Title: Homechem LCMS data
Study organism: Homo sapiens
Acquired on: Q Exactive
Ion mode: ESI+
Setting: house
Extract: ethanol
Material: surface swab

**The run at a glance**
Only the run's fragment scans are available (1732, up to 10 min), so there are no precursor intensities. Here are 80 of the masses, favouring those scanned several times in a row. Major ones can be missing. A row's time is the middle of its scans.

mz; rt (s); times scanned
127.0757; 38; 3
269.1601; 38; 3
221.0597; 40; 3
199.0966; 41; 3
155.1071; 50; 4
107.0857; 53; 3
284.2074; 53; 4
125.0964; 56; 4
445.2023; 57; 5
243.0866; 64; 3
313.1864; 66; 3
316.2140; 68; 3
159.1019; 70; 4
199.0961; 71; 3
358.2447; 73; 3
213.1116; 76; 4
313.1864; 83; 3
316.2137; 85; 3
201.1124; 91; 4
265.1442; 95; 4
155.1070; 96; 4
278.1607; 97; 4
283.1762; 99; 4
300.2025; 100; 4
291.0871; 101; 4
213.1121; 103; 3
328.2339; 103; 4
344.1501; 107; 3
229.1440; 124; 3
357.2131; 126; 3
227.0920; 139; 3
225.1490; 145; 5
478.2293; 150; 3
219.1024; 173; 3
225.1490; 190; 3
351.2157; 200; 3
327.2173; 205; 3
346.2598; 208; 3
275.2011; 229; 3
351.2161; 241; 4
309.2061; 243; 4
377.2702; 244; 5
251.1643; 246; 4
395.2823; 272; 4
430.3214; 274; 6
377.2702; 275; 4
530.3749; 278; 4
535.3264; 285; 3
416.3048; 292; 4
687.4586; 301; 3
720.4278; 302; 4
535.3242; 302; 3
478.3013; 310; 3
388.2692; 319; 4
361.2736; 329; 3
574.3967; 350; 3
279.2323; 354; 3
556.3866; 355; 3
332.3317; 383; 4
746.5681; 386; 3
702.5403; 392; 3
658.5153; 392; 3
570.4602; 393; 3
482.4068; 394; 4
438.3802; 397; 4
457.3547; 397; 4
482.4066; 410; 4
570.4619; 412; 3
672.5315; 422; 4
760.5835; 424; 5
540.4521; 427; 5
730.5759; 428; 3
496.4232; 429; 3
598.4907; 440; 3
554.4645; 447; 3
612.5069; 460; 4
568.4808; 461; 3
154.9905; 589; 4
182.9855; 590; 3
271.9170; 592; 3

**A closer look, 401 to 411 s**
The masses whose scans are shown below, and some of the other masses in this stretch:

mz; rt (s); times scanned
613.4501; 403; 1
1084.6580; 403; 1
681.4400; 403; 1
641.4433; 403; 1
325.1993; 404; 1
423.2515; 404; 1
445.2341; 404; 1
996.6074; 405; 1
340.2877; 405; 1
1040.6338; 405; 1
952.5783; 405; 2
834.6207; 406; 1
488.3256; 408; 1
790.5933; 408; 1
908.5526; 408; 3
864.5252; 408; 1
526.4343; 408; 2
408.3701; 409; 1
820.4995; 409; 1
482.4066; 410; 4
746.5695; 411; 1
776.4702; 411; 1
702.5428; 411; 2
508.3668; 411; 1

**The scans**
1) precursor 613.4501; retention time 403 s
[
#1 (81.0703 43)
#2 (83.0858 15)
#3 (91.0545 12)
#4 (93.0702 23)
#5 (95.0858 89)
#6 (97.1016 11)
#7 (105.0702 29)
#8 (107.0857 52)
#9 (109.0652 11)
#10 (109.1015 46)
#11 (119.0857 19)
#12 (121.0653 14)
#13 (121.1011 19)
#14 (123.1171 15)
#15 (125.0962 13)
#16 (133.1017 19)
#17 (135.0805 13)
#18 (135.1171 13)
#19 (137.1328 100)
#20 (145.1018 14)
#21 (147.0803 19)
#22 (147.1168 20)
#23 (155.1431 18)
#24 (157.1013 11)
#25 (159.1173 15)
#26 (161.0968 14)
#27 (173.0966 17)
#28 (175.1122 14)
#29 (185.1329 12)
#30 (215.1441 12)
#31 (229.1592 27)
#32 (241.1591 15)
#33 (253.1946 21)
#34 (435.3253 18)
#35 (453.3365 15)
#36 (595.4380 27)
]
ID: Precursor loses H2O to 595.4380. Ranked ion formulas (unconfirmed): C38H61O6+, score 0.53; C37H62N2O3P+, score 0.14. Under C38H61O6+: fragments: 595.4380 C38H59O5+, 453.3365 C30H45O3+, 435.3253 C30H43O2+, 253.1946 C19H25+, 241.1591 C17H21O+, 229.1592 C16H21O+, 215.1441 C15H19O+, 185.1329 C14H17+, 175.1122 C12H15O+, 173.0966 C12H13O+, 161.0968 C11H13O+, 159.1173 C12H15+, 157.1013 C12H13+, 155.1431 C10H19O+, 147.1168 C11H15+, 147.0803 C10H11O+, 145.1018 C11H13+, 137.1328 C10H17+, 135.1171 C10H15+, 135.0805 C9H11O+, 133.1017 C10H13+, 125.0962 C8H13O+, 123.1171 C9H15+, 121.1011 C9H13+, 121.0653 C8H9O+, 119.0857 C9H11+, 109.1015 C8H13+, 109.0652 C7H9O+, 107.0857 C8H11+, 105.0702 C8H9+, 97.1016 C7H13+, 95.0858 C7H11+, 93.0702 C7H9+, 91.0545 C7H7+, 83.0858 C6H11+, 81.0703 C6H9+.

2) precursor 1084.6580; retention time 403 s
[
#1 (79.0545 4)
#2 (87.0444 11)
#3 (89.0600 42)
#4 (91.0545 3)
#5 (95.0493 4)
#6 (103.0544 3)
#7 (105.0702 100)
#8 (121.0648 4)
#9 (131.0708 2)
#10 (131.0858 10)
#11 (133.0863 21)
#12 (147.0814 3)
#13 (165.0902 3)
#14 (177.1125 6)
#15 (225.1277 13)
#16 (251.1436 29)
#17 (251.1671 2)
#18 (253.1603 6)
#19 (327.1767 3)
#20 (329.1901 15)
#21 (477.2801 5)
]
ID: By mass alone: 133.0863 C6H13O3+, 131.0858 C10H11+, 105.0702 C8H9+, 89.0600 C4H9O2+, 87.0444 C4H7O2+. Possible markers: 133.0863 (polyethylene glycol unit), 89.0600 (polyethylene glycol unit).

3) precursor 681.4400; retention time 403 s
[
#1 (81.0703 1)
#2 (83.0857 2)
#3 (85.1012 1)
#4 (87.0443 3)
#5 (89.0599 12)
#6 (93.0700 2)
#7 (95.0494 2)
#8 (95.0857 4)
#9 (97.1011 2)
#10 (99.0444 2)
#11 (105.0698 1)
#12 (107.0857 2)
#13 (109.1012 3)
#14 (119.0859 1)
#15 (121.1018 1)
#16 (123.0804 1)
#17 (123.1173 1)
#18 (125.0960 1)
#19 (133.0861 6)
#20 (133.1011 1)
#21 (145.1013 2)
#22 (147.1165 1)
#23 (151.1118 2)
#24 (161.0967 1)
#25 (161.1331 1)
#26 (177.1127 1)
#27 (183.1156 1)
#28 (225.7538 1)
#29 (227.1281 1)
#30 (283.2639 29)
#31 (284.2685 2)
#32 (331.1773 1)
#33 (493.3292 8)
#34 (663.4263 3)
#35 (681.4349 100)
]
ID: By mass alone: 151.1118 C10H15O+, 145.1013 C11H13+, 133.0861 C6H13O3+, 109.1012 C8H13+, 107.0857 C8H11+, 99.0444 C5H7O2+, 97.1011 C7H13+, 95.0857 C7H11+, 95.0494 C6H7O+, 93.0700 C7H9+, 89.0599 C4H9O2+, 87.0443 C4H7O2+, 83.0857 C6H11+. Possible markers: 133.0861 (polyethylene glycol unit), 89.0599 (polyethylene glycol unit).

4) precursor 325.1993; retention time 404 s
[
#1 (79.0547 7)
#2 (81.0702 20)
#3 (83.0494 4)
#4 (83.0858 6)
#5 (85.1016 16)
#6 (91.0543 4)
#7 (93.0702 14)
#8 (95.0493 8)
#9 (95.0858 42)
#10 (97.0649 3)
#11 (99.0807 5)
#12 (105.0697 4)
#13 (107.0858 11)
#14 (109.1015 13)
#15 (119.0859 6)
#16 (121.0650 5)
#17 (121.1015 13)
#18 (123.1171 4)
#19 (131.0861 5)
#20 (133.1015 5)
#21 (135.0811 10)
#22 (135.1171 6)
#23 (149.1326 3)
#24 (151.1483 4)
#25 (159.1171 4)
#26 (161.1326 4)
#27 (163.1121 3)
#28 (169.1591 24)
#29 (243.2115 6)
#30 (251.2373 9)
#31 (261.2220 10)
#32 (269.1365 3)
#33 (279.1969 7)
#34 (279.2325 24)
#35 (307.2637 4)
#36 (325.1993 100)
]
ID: Likely formula C16H30O5 ([M+Na]+, ion C16H30NaO5+). This ion alone may not settle the call. (p = 0.87).
Peaks: 325.1993 precursor; 269.1365 C12H22NaO5+ loss of C4H8; 169.1591 C11H21O+; 163.1121 C11H15O+; 161.1326 C12H17+; 159.1171 C12H15+; 151.1483 C11H19+; 149.1326 C11H17+; 135.1171 C10H15+; 135.0811 C9H11O+; 133.1015 C10H13+; 131.0861 C10H11+; 123.1171 C9H15+; 121.1015 C9H13+; 121.0650 C8H9O+; 119.0859 C9H11+; 109.1015 C8H13+; 107.0858 C8H11+; 105.0697 C8H9+; 99.0807 C6H11O+; 97.0649 C6H9O+; 95.0858 C7H11+; 95.0493 C6H7O+; 93.0702 C7H9+; 91.0543 C7H7+; 85.1016 C6H13+; 83.0858 C6H11+; 83.0494 C5H7O+; 81.0702 C6H9+; 79.0547 C6H7+

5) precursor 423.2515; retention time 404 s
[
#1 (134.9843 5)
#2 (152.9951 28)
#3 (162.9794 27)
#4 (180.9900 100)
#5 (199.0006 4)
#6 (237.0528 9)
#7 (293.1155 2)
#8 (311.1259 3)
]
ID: [M+H]+ of C20H39O7P; best candidate, uncertain: dibutyl 2-dibutoxyphosphorylbutanedioate, CCCCOC(=O)CC(C(=O)OCCCC)P(=O)(OCCCC)OCCCC. (p = 0.64). Likely class: Organic phosphonic acids and derivatives.
Candidates for C20H39O7P [M+H]+, with the chance of each: dibutyl 2-dibutoxyphosphorylbutanedioate, CCCCOC(=O)CC(C(=O)OCCCC)P(=O)(OCCCC)OCCCC 0.64; not listed 0.36
Peaks: 237.0528 C8H14O6P+; 199.0006 C4H8O7P+; 180.9900 C4H6O6P+; 162.9794 C4H4O5P+; 152.9951 C3H6O5P+; 134.9843 C3H4O4P+

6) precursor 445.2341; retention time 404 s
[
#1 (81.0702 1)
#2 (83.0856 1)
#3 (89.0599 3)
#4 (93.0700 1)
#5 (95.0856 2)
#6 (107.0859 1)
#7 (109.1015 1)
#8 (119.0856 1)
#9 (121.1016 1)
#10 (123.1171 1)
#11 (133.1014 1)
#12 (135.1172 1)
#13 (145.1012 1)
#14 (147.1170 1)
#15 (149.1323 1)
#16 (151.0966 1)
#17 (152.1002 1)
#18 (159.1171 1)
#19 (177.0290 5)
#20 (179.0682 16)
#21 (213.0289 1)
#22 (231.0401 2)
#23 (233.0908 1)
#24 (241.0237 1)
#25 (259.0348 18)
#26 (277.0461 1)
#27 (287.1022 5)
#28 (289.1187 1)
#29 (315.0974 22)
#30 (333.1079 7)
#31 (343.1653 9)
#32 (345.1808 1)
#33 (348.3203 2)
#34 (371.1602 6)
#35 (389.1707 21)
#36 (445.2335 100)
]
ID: Comes out with scan 5, and the two masses fit one molecule, C20H39O7P, as [M+H]+ there and [M+Na]+ here. [M+Na]+ of C20H39O7P; best candidate, uncertain: dibutyl 2-dibutoxyphosphorylbutanedioate, CCCCOC(=O)CC(C(=O)OCCCC)P(=O)(OCCCC)OCCCC. (p = 0.53). Likely class: Organic phosphonic acids and derivatives.
Candidates for C20H39O7P [M+Na]+, with the chance of each: dibutyl 2-dibutoxyphosphorylbutanedioate, CCCCOC(=O)CC(C(=O)OCCCC)P(=O)(OCCCC)OCCCC 0.53; CC(C)COC(=O)CC(C(=O)OCC(C)C)P(=O)(OCC(C)C)OCC(C)C (in silico) 0.06; not listed 0.41
Peaks: 445.2335 precursor; 389.1707 C16H31NaO7P+ loss of C4H8; 371.1602 C16H29NaO6P+ loss of C4H10O; 345.1808 C15H31NaO5P+; 343.1653 C15H29NaO5P+; 333.1079 C12H23NaO7P+; 315.0974 C12H21NaO6P+; 289.1187 C11H23NaO5P+; 287.1022 C11H21NaO5P+; 277.0461 C8H15NaO7P+; 259.0348 C8H13NaO6P+; 233.0908 C8H19NaO4P+; 231.0401 C7H13NaO5P+; 179.0682 C8H12NaO3+; 177.0290 C4H11NaO4P+; 151.0966 C6H15O4+; 147.1170 C11H15+; 145.1012 C11H13+; 123.1171 C9H15+; 121.1016 C9H13+; 119.0856 C9H11+; 109.1015 C8H13+; 107.0859 C8H11+; 95.0856 C7H11+; 93.0700 C7H9+; 89.0599 C4H9O2+; 81.0702 C6H9+

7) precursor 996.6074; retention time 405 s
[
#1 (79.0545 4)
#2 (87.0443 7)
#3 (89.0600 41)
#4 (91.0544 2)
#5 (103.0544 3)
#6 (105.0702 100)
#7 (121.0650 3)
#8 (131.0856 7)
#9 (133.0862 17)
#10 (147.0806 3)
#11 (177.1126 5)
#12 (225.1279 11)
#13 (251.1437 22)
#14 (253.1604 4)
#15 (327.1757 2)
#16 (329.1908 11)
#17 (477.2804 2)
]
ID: By mass alone: 133.0862 C6H13O3+, 131.0856 C10H11+, 105.0702 C8H9+, 89.0600 C4H9O2+, 87.0443 C4H7O2+. Possible markers: 133.0862 (polyethylene glycol unit), 89.0600 (polyethylene glycol unit).

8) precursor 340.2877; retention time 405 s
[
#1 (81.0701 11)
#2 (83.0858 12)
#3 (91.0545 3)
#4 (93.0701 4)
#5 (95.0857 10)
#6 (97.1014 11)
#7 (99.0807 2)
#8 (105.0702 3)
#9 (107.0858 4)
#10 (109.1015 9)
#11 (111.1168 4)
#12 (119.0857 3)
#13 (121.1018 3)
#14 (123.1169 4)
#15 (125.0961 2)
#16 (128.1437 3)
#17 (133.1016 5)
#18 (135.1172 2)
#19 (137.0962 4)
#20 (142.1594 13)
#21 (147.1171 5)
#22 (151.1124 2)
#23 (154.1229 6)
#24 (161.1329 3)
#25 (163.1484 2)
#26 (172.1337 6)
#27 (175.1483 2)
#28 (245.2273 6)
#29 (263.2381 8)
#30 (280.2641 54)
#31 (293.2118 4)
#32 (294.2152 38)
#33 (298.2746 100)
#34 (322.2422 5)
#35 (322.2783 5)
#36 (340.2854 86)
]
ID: Tentative composition C20H38NO3+. (p = 0.79).
Peaks: 340.2854 precursor; 298.2746 C18H36NO2+ loss of C2H2O; 280.2641 C18H34NO+ loss of C2H4O2; 263.2381 C18H31O+ loss of C2H7NO2; 245.2273 C18H29+; 172.1337 C9H18NO2+; 154.1229 C9H16NO+; 147.1171 C11H15+; 142.1594 C9H20N+; 133.1016 C10H13+; 109.1015 C8H13+; 107.0858 C8H11+; 97.1014 C7H13+; 95.0857 C7H11+; 83.0858 C6H11+; 81.0701 C6H9+

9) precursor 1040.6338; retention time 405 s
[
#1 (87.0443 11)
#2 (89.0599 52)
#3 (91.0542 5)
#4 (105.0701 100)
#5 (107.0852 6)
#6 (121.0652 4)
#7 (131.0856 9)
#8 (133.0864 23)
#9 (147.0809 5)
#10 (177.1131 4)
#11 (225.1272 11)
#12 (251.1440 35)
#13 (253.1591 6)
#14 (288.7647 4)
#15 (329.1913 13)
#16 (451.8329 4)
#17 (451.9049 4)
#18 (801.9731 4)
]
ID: By mass alone: 133.0864 C6H13O3+, 131.0856 C10H11+, 107.0852 C8H11+, 105.0701 C8H9+, 89.0599 C4H9O2+, 87.0443 C4H7O2+. Possible markers: 133.0864 (polyethylene glycol unit), 89.0599 (polyethylene glycol unit).

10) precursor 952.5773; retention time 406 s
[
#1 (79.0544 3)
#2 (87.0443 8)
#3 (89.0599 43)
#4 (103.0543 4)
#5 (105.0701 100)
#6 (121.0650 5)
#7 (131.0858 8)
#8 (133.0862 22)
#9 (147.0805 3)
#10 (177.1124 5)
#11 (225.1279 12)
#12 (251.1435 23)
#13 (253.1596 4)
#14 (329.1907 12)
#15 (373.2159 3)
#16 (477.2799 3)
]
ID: By mass alone: 133.0862 C6H13O3+, 131.0858 C10H11+, 105.0701 C8H9+, 89.0599 C4H9O2+, 87.0443 C4H7O2+. Possible markers: 133.0862 (polyethylene glycol unit), 89.0599 (polyethylene glycol unit).

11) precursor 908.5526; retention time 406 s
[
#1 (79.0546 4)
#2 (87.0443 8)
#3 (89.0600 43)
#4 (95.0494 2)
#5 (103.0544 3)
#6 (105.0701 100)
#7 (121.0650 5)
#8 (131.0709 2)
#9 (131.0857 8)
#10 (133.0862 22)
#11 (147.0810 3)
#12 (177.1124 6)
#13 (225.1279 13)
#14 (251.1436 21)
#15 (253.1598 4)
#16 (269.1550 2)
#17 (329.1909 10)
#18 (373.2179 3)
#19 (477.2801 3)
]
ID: By mass alone: 133.0862 C6H13O3+, 131.0857 C10H11+, 121.0650 C8H9O+, 105.0701 C8H9+, 89.0600 C4H9O2+, 87.0443 C4H7O2+. Possible markers: 133.0862 (polyethylene glycol unit), 89.0600 (polyethylene glycol unit).

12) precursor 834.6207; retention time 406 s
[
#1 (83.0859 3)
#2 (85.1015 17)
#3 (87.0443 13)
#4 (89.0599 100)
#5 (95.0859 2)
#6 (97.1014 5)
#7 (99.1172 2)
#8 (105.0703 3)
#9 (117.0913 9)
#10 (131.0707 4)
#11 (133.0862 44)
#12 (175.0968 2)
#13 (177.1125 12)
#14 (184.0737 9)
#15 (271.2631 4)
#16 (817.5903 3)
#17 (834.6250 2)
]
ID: [M+NH4]+ of C41H84O15; a weak lead is CCCCCCCCCCCCCOCCOCCOCCOCCOCCOCCOCCOCCOCCOCCOCCOCCOCCOCCO or something close to it. (p = 0.51). Likely class: Organooxygen compounds.
Candidates for C41H84O15 [M+NH4]+, with the chance of each: CCCCCCCCCCCCCOCCOCCOCCOCCOCCOCCOCCOCCOCCOCCOCCOCCOCCOCCO 0.37; CC(C)CCCCCCCCCCOCCOCCOCCOCCOCCOCCOCCOCCOCCOCCOCCOCCOCCOCCO 0.05; not listed 0.58
Peaks: 834.6250 precursor; 271.2631 C17H35O2+; 177.1125 C8H17O4+; 133.0862 C6H13O3+; 131.0707 C6H11O3+; 117.0913 C6H13O2+; 97.1014 C7H13+; 89.0599 C4H9O2+; 87.0443 C4H7O2+; 85.1015 C6H13+

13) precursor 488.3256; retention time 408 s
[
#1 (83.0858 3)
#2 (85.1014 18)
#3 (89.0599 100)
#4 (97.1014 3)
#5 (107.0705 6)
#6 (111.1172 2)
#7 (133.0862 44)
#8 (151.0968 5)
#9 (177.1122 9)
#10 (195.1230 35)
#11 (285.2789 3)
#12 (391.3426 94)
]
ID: Likely CCCCCCCCCCCCCCOCCOCCOCCOCCOS(=O)(=O)O or a close isomer (C22H46O8S, [M+NH4]+). (p = 0.74). Likely class: Organic sulfuric acids and derivatives.
Peaks: 391.3426 C22H47O5+ loss of H3NO3S; 195.1230 C8H19O5+; 177.1122 C8H17O4+; 151.0968 C6H15O4+; 133.0862 C6H13O3+; 107.0705 C4H11O3+; 89.0599 C4H9O2+; 85.1014 C6H13+

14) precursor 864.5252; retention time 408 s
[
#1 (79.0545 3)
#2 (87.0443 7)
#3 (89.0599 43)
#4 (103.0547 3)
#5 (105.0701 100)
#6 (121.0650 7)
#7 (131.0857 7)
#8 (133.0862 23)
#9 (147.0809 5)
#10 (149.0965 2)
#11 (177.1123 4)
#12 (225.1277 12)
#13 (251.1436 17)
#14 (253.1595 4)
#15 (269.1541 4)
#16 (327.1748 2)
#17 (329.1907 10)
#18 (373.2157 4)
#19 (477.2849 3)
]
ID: By mass alone: 133.0862 C6H13O3+, 131.0857 C10H11+, 121.0650 C8H9O+, 105.0701 C8H9+, 89.0599 C4H9O2+, 87.0443 C4H7O2+. Possible markers: 133.0862 (polyethylene glycol unit), 89.0599 (polyethylene glycol unit).

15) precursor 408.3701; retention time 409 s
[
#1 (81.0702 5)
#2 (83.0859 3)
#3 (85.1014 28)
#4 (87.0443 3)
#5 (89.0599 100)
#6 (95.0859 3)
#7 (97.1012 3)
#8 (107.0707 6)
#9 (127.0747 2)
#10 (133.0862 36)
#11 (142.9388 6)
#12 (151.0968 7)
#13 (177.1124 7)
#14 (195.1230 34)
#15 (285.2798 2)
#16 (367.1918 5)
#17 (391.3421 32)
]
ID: [M+NH4]+ of C22H46O5; a weak lead is 2-[2-[2-(2-tetradecoxyethoxy)ethoxy]ethoxy]ethanol, CCCCCCCCCCCCCCOCCOCCOCCOCCO or something close to it. (p = 0.68). Likely class: Organooxygen compounds.
Peaks: 391.3421 C22H47O5+ loss of NH3; 195.1230 C8H19O5+; 151.0968 C6H15O4+; 107.0707 C4H11O3+; 85.1014 C6H13+; 81.0702 C6H9+

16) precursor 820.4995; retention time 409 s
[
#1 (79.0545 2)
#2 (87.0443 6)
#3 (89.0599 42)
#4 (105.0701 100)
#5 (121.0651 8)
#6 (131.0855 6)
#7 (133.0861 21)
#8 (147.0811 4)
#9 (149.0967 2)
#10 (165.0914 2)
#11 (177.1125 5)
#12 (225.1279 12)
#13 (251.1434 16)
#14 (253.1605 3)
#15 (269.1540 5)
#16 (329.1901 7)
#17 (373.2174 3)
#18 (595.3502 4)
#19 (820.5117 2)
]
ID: By mass alone: 133.0861 C6H13O3+, 131.0855 C10H11+, 121.0651 C8H9O+, 105.0701 C8H9+, 89.0599 C4H9O2+, 87.0443 C4H7O2+. Possible markers: 133.0861 (polyethylene glycol unit), 89.0599 (polyethylene glycol unit).

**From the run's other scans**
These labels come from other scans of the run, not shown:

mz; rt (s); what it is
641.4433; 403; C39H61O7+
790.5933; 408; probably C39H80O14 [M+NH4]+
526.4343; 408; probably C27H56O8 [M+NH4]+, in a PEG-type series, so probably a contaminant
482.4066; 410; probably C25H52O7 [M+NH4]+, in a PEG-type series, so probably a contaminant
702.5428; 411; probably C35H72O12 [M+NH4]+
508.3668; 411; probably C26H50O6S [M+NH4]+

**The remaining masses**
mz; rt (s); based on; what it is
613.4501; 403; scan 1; unknown
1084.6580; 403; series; likely a PEG-type polymer or detergent, in a series 44.026 Da apart in neutral mass
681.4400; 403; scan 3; unknown
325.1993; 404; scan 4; probably C16H30O5 [M+Na]+
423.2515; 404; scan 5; tentatively dibutyl 2-dibutoxyphosphorylbutanedioate, C20H39O7P [M+H]+, usually a lab contaminant
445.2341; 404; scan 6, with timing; probably [M+Na]+ of the molecule that gives 423.2515 (tentatively dibutyl 2-dibutoxyphosphorylbutanedioate), usually a lab contaminant
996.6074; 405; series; likely a PEG-type polymer or detergent, in a series 44.026 Da apart in neutral mass
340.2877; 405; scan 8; tentatively C20H38NO3+
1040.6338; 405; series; likely a PEG-type polymer or detergent, in a series 44.026 Da apart in neutral mass
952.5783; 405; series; likely a PEG-type polymer or detergent, in a series 44.026 Da apart in neutral mass
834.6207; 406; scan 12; tentatively CCCCCCCCCCCCCOCCOCCOCCOCCOCCOCCOCCOCCOCCOCCOCCOCCOCCOCCO or an isomer, C41H84O15 [M+NH4]+, usually a lab contaminant
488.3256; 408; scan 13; likely CCCCCCCCCCCCCCOCCOCCOCCOCCOS(=O)(=O)O or an isomer, C22H46O8S [M+NH4]+, usually a lab contaminant
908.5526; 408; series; likely a PEG-type polymer or detergent, in a series 44.026 Da apart in neutral mass
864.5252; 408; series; likely a PEG-type polymer or detergent, in a series 44.026 Da apart in neutral mass
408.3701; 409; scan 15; tentatively 2-[2-[2-(2-tetradecoxyethoxy)ethoxy]ethoxy]ethanol or an isomer, C22H46O5 [M+NH4]+, usually a lab contaminant
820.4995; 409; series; likely a PEG-type polymer or detergent, in a series 44.026 Da apart in neutral mass
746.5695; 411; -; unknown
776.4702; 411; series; likely a PEG-type polymer or detergent, in a series 44.026 Da apart in neutral mass

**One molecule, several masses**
- At 404 s, 2 masses probably come from one molecule, tentatively dibutyl 2-dibutoxyphosphorylbutanedioate (C20H39O7P), usually a lab contaminant: 423.2515 [M+H]+ and 445.2341 [M+Na]+.